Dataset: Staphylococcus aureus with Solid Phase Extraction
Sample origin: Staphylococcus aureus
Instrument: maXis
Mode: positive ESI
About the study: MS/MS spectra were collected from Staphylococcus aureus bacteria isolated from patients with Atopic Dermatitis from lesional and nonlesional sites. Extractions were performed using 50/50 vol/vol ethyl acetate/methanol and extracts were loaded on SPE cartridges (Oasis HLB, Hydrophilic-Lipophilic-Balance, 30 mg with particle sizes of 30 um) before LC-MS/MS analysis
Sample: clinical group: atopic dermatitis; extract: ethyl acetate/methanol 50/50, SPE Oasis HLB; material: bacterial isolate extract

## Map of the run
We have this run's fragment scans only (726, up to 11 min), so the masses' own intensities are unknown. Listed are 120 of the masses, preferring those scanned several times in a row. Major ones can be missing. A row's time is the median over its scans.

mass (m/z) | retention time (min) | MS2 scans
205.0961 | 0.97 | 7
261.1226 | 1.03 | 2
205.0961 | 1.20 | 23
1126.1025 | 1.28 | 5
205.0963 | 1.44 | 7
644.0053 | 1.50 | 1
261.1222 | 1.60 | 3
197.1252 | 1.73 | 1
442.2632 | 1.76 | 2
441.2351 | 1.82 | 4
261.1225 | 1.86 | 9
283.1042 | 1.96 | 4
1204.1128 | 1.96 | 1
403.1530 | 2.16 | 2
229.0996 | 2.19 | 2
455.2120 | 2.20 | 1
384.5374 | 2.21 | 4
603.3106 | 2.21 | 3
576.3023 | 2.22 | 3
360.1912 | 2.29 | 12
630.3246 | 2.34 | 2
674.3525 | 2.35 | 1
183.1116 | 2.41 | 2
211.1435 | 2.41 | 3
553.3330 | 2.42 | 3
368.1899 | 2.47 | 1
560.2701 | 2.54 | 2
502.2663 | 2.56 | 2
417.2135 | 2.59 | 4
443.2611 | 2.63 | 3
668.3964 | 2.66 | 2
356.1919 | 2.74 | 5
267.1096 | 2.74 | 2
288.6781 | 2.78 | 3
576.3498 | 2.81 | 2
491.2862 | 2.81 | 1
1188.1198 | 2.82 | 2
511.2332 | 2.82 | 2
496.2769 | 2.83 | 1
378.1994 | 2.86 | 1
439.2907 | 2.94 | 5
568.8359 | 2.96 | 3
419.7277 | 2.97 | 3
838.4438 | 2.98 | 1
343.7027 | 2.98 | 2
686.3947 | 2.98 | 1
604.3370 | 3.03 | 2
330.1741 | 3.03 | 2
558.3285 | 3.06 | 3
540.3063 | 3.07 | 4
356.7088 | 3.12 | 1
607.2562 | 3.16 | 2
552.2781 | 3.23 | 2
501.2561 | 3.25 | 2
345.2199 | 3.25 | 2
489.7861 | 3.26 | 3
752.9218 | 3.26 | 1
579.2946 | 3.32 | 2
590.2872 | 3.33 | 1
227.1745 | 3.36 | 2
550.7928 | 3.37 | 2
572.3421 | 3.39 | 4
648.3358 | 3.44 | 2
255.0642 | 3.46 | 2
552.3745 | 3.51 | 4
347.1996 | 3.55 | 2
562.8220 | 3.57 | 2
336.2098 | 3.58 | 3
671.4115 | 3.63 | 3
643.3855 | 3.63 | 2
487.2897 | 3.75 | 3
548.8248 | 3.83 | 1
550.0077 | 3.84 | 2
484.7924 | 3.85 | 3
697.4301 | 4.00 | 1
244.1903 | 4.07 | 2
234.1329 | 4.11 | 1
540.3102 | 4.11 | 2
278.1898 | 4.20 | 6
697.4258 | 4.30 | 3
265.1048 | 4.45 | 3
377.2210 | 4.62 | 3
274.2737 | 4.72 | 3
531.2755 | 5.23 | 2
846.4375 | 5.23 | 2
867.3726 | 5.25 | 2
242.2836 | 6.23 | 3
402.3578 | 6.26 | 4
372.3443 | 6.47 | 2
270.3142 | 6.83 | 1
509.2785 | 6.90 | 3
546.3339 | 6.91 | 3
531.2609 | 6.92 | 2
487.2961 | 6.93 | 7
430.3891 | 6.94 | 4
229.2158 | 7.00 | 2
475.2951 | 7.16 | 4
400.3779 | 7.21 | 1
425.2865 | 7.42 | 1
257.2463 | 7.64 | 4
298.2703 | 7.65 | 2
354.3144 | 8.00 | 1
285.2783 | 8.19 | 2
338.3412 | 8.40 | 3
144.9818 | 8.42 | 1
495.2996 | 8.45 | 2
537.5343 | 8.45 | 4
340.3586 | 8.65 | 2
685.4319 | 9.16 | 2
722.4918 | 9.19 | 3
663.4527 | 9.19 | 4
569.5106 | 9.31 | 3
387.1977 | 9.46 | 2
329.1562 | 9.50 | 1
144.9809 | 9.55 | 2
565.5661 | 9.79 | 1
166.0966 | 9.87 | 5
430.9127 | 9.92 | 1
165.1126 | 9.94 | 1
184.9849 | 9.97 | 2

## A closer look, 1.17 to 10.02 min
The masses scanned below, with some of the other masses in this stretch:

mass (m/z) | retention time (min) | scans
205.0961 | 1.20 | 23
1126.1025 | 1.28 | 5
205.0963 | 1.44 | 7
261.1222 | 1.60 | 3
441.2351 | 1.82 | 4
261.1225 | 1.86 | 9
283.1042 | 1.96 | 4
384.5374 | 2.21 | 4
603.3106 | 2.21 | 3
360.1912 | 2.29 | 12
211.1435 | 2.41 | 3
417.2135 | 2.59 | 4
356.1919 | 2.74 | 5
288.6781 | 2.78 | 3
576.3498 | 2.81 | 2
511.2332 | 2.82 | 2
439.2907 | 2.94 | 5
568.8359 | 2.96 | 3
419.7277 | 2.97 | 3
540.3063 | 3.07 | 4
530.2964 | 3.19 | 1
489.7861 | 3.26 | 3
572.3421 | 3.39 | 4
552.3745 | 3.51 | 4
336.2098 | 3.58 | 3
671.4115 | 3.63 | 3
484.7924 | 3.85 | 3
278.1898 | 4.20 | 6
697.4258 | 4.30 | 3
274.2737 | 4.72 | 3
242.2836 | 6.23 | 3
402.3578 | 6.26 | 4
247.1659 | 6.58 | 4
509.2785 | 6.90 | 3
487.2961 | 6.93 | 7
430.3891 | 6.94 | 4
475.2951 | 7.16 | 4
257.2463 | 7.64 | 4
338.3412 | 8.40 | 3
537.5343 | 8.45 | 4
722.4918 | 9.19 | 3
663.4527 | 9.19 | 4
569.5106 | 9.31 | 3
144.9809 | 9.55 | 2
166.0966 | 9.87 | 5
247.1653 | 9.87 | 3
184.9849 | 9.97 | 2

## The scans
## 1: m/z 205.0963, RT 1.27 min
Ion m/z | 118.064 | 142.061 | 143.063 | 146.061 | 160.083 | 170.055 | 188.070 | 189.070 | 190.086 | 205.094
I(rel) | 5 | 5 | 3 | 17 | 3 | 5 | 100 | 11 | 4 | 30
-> The ion is C11H13N2O2+. Estimated probability 1.00. Likely class: Indoles and derivatives.
Fragment ions: 118.064 C8H8N+ loss of C3H5NO2; 146.061 C9H8NO+ loss of C2H5NO; 188.070 C11H10NO2+ loss of NH3; 205.094 precursor

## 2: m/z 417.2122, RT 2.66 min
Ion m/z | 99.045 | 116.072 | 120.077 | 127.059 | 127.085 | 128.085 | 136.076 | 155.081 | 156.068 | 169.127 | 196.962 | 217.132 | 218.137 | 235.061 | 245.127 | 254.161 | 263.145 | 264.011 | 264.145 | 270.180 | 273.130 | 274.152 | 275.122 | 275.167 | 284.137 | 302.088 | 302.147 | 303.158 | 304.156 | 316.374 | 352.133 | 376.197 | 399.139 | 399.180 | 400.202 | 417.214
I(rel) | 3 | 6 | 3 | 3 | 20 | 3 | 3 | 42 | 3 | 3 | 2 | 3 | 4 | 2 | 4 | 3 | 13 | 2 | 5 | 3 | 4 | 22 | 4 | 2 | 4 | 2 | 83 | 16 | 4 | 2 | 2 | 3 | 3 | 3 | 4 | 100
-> Ion C21H29N4O5+, likely [M+H]+ of C21H28N4O5; structure open. Estimated probability 0.94. Likely class: Polypeptides.
Fragment ions: 99.045 C5H7O2+; 127.085 C6H11N2O+; 155.081 C7H11N2O2+; 217.132 C13H17N2O+; 218.137 C10H20NO4+; 245.127 C14H17N2O2+; 263.145 C19H19O+; 284.137 C16H18N3O2+; 302.147 C16H20N3O3+; 417.214 precursor
Ranked candidates for C21H28N4O5 [M+H]+: NCC(=O)N1CCCC1C(=O)NC(Cc1ccccc1)C(=O)N1CCCC1C(=O)O (in silico): 0.16; something else: 0.84

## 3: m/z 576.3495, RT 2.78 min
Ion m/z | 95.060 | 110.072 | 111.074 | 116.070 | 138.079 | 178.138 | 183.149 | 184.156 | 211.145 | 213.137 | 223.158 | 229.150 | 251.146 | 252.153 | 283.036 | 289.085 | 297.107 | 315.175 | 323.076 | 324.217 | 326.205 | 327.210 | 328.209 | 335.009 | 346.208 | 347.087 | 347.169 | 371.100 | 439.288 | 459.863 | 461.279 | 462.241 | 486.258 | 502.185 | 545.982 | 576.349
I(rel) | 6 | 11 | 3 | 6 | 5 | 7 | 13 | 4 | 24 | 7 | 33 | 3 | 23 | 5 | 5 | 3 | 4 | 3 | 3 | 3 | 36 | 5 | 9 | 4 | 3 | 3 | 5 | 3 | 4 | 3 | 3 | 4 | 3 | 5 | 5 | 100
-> Ion C28H46N7O6+, likely [M+H]+ of C28H45N7O6; structure open. Estimated probability 0.94. Likely class: Polypeptides.
Fragment ions: 95.060 C5H7N2+; 110.072 C5H8N3+; 116.070 C5H10NO2+; 183.149 C10H19N2O+; 213.137 C14H17N2+; 323.076 C11H11N6O6+; 439.288 C22H39N4O5+; 462.241 C21H32N7O5+; 486.258 C26H36N3O6+ loss of C2H10N4; 576.349 precursor

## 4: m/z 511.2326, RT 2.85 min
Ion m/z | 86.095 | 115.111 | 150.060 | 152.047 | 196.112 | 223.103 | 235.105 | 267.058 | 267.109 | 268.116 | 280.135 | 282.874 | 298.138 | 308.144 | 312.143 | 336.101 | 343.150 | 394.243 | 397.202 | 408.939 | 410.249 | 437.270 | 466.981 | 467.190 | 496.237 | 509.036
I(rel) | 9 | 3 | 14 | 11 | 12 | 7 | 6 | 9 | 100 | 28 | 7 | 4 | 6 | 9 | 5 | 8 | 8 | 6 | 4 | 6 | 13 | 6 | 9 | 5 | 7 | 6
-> The ion is C28H32N4NaO4+. This ion alone may not settle the call. Estimated probability 0.94.
Fragment ions: 86.095 C5H12N+; 196.112 C14H14N+; 223.103 C9H16N2NaO3+; 298.138 C16H21NNaO3+; 336.101 C21H15NNaO2+; 467.190 C27H28N2NaO4+ loss of CH4N2

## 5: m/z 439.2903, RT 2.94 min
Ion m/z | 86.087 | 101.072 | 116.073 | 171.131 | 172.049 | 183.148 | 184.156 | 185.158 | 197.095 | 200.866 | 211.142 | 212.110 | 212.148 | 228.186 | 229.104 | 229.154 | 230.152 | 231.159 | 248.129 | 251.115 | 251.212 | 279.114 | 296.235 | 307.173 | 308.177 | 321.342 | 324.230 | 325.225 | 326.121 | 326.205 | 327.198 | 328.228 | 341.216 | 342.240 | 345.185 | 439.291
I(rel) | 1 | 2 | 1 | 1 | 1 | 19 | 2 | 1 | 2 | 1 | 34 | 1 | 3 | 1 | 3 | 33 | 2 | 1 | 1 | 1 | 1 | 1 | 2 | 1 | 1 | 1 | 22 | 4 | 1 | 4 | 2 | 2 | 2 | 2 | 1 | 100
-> Ion C22H39N4O5+, likely [M+H]+ of C22H38N4O5; structure open. Estimated probability 0.95.
Fragment ions: 101.072 C4H9N2O+; 183.148 C10H19N2O+; 197.095 C14H13O+; 211.142 C11H19N2O2+; 229.154 C11H21N2O3+; 326.205 C16H28N3O4+; 327.198 C15H27N4O4+; 328.228 C21H30NO2+; 341.216 C16H29N4O4+ loss of C6H10O; 439.291 precursor
Ranked candidates for C22H38N4O5 [M+H]+: CCC(C)C(N)C(=O)N1CCCC1C(=O)NC(CC(C)C)C(=O)N1CCCC1C(=O)O (in silico): 0.07; CC(C)CC(N)C(=O)N1CCCC1C(=O)NC(CC(C)C)C(=O)N1CCCC1C(=O)O (in silico): 0.06; CCC(C)C(NC(=O)C1CCCN1C(=O)C(N)CC(C)C)C(=O)N1CCCC1C(=O)O (in silico): 0.04; something else: 0.83

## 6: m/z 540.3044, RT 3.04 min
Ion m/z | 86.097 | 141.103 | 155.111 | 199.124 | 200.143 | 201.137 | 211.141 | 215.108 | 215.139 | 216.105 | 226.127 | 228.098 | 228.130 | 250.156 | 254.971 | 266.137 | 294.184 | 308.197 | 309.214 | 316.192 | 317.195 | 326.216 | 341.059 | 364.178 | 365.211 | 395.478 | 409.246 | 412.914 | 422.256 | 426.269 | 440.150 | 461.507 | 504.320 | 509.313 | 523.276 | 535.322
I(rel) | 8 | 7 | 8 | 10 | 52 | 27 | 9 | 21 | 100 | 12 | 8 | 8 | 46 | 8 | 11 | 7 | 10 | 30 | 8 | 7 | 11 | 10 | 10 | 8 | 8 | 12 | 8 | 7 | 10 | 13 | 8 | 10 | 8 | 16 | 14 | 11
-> Formula only (level 4): C24H42N7O5P, [M+H]+.
Fragment ions: 86.097 C5H12N+; 141.103 C7H13N2O+; 200.143 C14H18N+; 422.256 C22H37N3O3P+; 523.276 C24H40N6O5P+ loss of NH3

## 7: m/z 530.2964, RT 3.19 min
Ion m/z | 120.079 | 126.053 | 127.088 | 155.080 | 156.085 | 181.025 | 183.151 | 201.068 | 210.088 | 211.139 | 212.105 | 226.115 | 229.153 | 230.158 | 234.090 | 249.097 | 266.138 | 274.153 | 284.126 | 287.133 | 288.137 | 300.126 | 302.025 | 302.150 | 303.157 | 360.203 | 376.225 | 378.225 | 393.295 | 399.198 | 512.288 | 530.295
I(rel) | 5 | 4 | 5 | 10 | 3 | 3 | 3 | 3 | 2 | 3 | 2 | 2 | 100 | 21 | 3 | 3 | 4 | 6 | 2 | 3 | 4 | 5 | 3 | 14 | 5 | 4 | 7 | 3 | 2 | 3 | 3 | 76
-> Ion C27H40N5O6+, likely [M+H]+ of C27H39N5O6; structure open. Estimated probability 0.95. Likely class: Polypeptides.
Fragment ions: 120.079 C8H10N+; 127.088 C6H11N2O+; 155.080 C7H11N2O2+; 229.153 C11H21N2O3+; 300.126 C11H18N5O5+; 302.150 C16H20N3O3+; 530.295 precursor
Ranked candidates for C27H39N5O6 [M+H]+: CCC(C)C(NC(=O)C1CCCN1C(=O)C(Cc1ccccc1)NC(=O)C1CCCN1C(=O)CN)C(=O)O: 0.45; CC(C)CC(NC(=O)C1CCCN1C(=O)C(Cc1ccccc1)NC(=O)C1CCCN1C(=O)CN)C(=O)O: 0.14; something else: 0.41

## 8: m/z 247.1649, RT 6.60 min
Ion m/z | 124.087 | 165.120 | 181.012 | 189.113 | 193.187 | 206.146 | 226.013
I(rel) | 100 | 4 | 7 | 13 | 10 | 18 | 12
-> The ion is C12H19N6+. Estimated probability 0.92.
Fragment ions: 124.087 C6H10N3+; 189.113 C10H13N4+ loss of C2H6N2

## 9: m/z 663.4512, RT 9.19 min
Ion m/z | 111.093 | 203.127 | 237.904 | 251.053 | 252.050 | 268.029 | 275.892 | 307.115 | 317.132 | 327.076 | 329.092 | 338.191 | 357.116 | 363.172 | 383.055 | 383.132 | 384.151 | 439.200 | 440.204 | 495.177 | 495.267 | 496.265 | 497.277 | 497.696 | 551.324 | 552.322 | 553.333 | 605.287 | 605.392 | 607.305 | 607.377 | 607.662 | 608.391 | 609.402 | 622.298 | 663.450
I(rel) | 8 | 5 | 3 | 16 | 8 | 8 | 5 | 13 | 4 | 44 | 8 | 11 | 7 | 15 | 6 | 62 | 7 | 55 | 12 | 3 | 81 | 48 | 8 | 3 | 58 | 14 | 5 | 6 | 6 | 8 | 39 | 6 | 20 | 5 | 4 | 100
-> Ion C42H64O4P+, likely [M+H]+ of C42H63O4P; structure open. Estimated probability 0.90. Likely class: Organic phosphoric acids and derivatives.
Fragment ions: 439.200 C26H32O4P+; 495.267 C30H40O4P+; 497.277 C30H42O4P+; 551.324 C34H48O4P+; 609.402 C38H58O4P+ loss of C4H6; 663.450 precursor
Ranked candidates for C42H63O4P [M+H]+: Tris(2,4-di-tert-butylphenyl)phosphate, CC(C)(C)c1ccc(OP(=O)(Oc2ccc(C(C)(C)C)cc2C(C)(C)C)Oc2ccc(C(C)(C)C)cc2C(C)(C)C)c(C(C)(C)C)c1: 0.43; something else: 0.57

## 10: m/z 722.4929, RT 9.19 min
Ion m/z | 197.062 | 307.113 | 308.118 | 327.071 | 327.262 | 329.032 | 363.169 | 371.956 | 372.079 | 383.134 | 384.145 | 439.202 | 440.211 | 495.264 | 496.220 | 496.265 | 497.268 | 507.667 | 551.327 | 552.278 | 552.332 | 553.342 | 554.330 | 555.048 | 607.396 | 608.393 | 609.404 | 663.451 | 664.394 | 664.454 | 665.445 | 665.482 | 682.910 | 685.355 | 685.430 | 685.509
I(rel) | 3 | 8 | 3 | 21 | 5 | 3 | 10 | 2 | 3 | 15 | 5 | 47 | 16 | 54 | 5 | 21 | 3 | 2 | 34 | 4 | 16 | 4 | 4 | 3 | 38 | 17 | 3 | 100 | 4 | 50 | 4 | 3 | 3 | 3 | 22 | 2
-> Best ion formula, uncertain: C44H69NO5P+. Estimated probability 0.58.
Fragment ions: 307.113 C23H15O+; 439.202 C26H32O4P+; 495.264 C30H40O4P+; 496.220 C28H35NO5P+; 496.265 C29H39NO4P+; 551.327 C34H48O4P+; 663.451 C42H64O4P+ loss of C2H5NO

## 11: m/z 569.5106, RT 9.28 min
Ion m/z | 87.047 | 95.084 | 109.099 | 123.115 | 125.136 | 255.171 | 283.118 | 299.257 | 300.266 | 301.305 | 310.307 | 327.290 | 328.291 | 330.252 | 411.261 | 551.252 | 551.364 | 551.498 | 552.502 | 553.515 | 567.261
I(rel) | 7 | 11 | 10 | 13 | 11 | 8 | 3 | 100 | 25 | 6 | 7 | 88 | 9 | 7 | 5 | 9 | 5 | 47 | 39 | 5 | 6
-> Best ion formula, uncertain: C35H69O5+.
Fragment ions: 95.084 C7H11+; 123.115 C9H15+; 299.257 C18H35O3+; 327.290 C20H39O3+; 551.498 C35H67O4+ loss of H2O

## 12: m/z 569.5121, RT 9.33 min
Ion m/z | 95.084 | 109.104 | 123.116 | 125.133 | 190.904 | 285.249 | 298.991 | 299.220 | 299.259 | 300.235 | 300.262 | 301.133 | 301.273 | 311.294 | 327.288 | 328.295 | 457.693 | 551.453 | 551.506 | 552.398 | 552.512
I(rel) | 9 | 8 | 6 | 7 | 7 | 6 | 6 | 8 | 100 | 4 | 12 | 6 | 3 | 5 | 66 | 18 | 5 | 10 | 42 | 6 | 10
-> Best ion formula, uncertain: C35H69O5+.
Fragment ions: 95.084 C7H11+; 123.116 C9H15+; 125.133 C9H17+; 299.220 C17H31O4+; 299.259 C18H35O3+; 311.294 C20H39O2+; 327.288 C20H39O3+; 551.506 C35H67O4+ loss of H2O

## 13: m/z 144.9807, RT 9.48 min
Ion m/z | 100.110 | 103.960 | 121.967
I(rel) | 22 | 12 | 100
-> Reads as inorganic or metal-containing ion. Estimated probability 0.80.

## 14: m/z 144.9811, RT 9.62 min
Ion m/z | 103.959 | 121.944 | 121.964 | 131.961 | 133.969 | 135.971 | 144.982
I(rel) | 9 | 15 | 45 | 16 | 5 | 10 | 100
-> Best ion formula, uncertain: C2H7ClO3P+.

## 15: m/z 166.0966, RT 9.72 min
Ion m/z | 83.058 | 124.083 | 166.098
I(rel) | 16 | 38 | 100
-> The ion is C8H12N3O+. This scan alone may not settle the call.

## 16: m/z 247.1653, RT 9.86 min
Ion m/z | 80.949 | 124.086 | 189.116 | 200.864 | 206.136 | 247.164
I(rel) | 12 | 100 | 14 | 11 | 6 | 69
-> Best ion formula, uncertain: C12H19N6+. This scan alone may not settle the call. Estimated probability 0.90.
Fragment ions: 124.086 C6H10N3+; 247.164 precursor

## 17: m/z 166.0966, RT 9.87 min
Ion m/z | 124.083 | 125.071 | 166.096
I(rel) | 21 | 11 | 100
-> The ion is C8H12N3O+. This scan alone may not settle the call.

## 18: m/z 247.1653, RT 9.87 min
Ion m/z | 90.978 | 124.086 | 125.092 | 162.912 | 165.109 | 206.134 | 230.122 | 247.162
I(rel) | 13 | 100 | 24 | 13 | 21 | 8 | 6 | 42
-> The ion is C12H19N6+. This scan alone may not settle the call. Estimated probability 0.93.
Fragment ions: 124.086 C6H10N3+

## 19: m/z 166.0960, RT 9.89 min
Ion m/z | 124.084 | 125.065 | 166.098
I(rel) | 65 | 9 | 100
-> The ion is C8H12N3O+. This scan alone may not settle the call.

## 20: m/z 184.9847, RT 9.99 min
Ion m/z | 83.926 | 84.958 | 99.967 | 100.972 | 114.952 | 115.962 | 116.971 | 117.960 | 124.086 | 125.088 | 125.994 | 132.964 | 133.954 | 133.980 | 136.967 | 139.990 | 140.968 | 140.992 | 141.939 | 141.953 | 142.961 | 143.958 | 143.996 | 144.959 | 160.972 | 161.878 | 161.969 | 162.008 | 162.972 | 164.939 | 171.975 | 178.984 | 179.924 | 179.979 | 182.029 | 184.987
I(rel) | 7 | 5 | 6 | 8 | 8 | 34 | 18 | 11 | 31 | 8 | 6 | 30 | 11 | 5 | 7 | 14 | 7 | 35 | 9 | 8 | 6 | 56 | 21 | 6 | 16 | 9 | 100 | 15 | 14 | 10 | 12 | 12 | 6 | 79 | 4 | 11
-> Reads as inorganic or metal-containing ion. This scan alone may not settle the call. Estimated probability 0.78.

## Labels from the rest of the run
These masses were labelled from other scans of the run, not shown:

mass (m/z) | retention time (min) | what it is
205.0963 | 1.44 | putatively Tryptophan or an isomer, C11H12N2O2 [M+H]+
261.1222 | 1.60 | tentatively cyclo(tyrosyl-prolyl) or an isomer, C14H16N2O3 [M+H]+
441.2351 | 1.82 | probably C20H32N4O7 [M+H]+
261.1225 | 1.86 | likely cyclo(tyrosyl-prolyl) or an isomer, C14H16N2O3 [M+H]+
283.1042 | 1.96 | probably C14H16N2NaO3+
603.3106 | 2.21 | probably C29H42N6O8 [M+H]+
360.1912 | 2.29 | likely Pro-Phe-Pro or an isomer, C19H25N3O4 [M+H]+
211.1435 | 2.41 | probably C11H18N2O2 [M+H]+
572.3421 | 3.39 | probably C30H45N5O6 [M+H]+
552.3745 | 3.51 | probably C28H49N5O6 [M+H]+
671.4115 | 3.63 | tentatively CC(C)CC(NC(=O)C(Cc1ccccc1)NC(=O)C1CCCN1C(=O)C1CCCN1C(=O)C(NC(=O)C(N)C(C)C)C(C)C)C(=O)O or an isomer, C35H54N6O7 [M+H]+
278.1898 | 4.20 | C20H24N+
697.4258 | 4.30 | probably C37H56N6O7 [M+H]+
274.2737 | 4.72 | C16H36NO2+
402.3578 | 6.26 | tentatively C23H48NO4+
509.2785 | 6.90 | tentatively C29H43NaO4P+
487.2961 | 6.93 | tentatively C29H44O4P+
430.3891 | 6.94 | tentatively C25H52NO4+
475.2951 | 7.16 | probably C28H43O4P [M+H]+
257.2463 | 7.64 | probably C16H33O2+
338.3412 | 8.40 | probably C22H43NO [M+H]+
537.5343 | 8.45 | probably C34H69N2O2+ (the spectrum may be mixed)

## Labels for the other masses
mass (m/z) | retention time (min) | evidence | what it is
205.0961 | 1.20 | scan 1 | C11H13N2O2+
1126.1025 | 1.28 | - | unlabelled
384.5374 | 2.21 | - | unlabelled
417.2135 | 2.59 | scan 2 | probably C21H28N4O5 [M+H]+
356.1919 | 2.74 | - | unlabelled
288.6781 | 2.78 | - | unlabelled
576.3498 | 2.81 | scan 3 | probably C28H45N7O6 [M+H]+
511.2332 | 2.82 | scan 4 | probably C28H32N4NaO4+
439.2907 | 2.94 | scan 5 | probably C22H38N4O5 [M+H]+
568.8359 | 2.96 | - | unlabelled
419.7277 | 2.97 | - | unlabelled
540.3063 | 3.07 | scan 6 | probably C24H42N7O5P [M+H]+
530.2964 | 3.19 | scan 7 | probably C27H39N5O6 [M+H]+
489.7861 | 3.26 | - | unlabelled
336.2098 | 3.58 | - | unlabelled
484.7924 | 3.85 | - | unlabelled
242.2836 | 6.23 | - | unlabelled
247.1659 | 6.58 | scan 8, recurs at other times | C12H19N6+ (perhaps background, or a peak's tail)
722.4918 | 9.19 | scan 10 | tentatively C44H69NO5P+
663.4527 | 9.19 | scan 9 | probably C42H63O4P [M+H]+
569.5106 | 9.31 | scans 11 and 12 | tentatively C35H69O5+
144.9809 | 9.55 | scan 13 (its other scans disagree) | probably an inorganic or metal-containing ion
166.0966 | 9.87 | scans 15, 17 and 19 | probably C8H12N3O+
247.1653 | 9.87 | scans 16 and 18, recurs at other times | tentatively C12H19N6+ (perhaps background, or a peak's tail)
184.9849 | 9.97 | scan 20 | probably an inorganic or metal-containing ion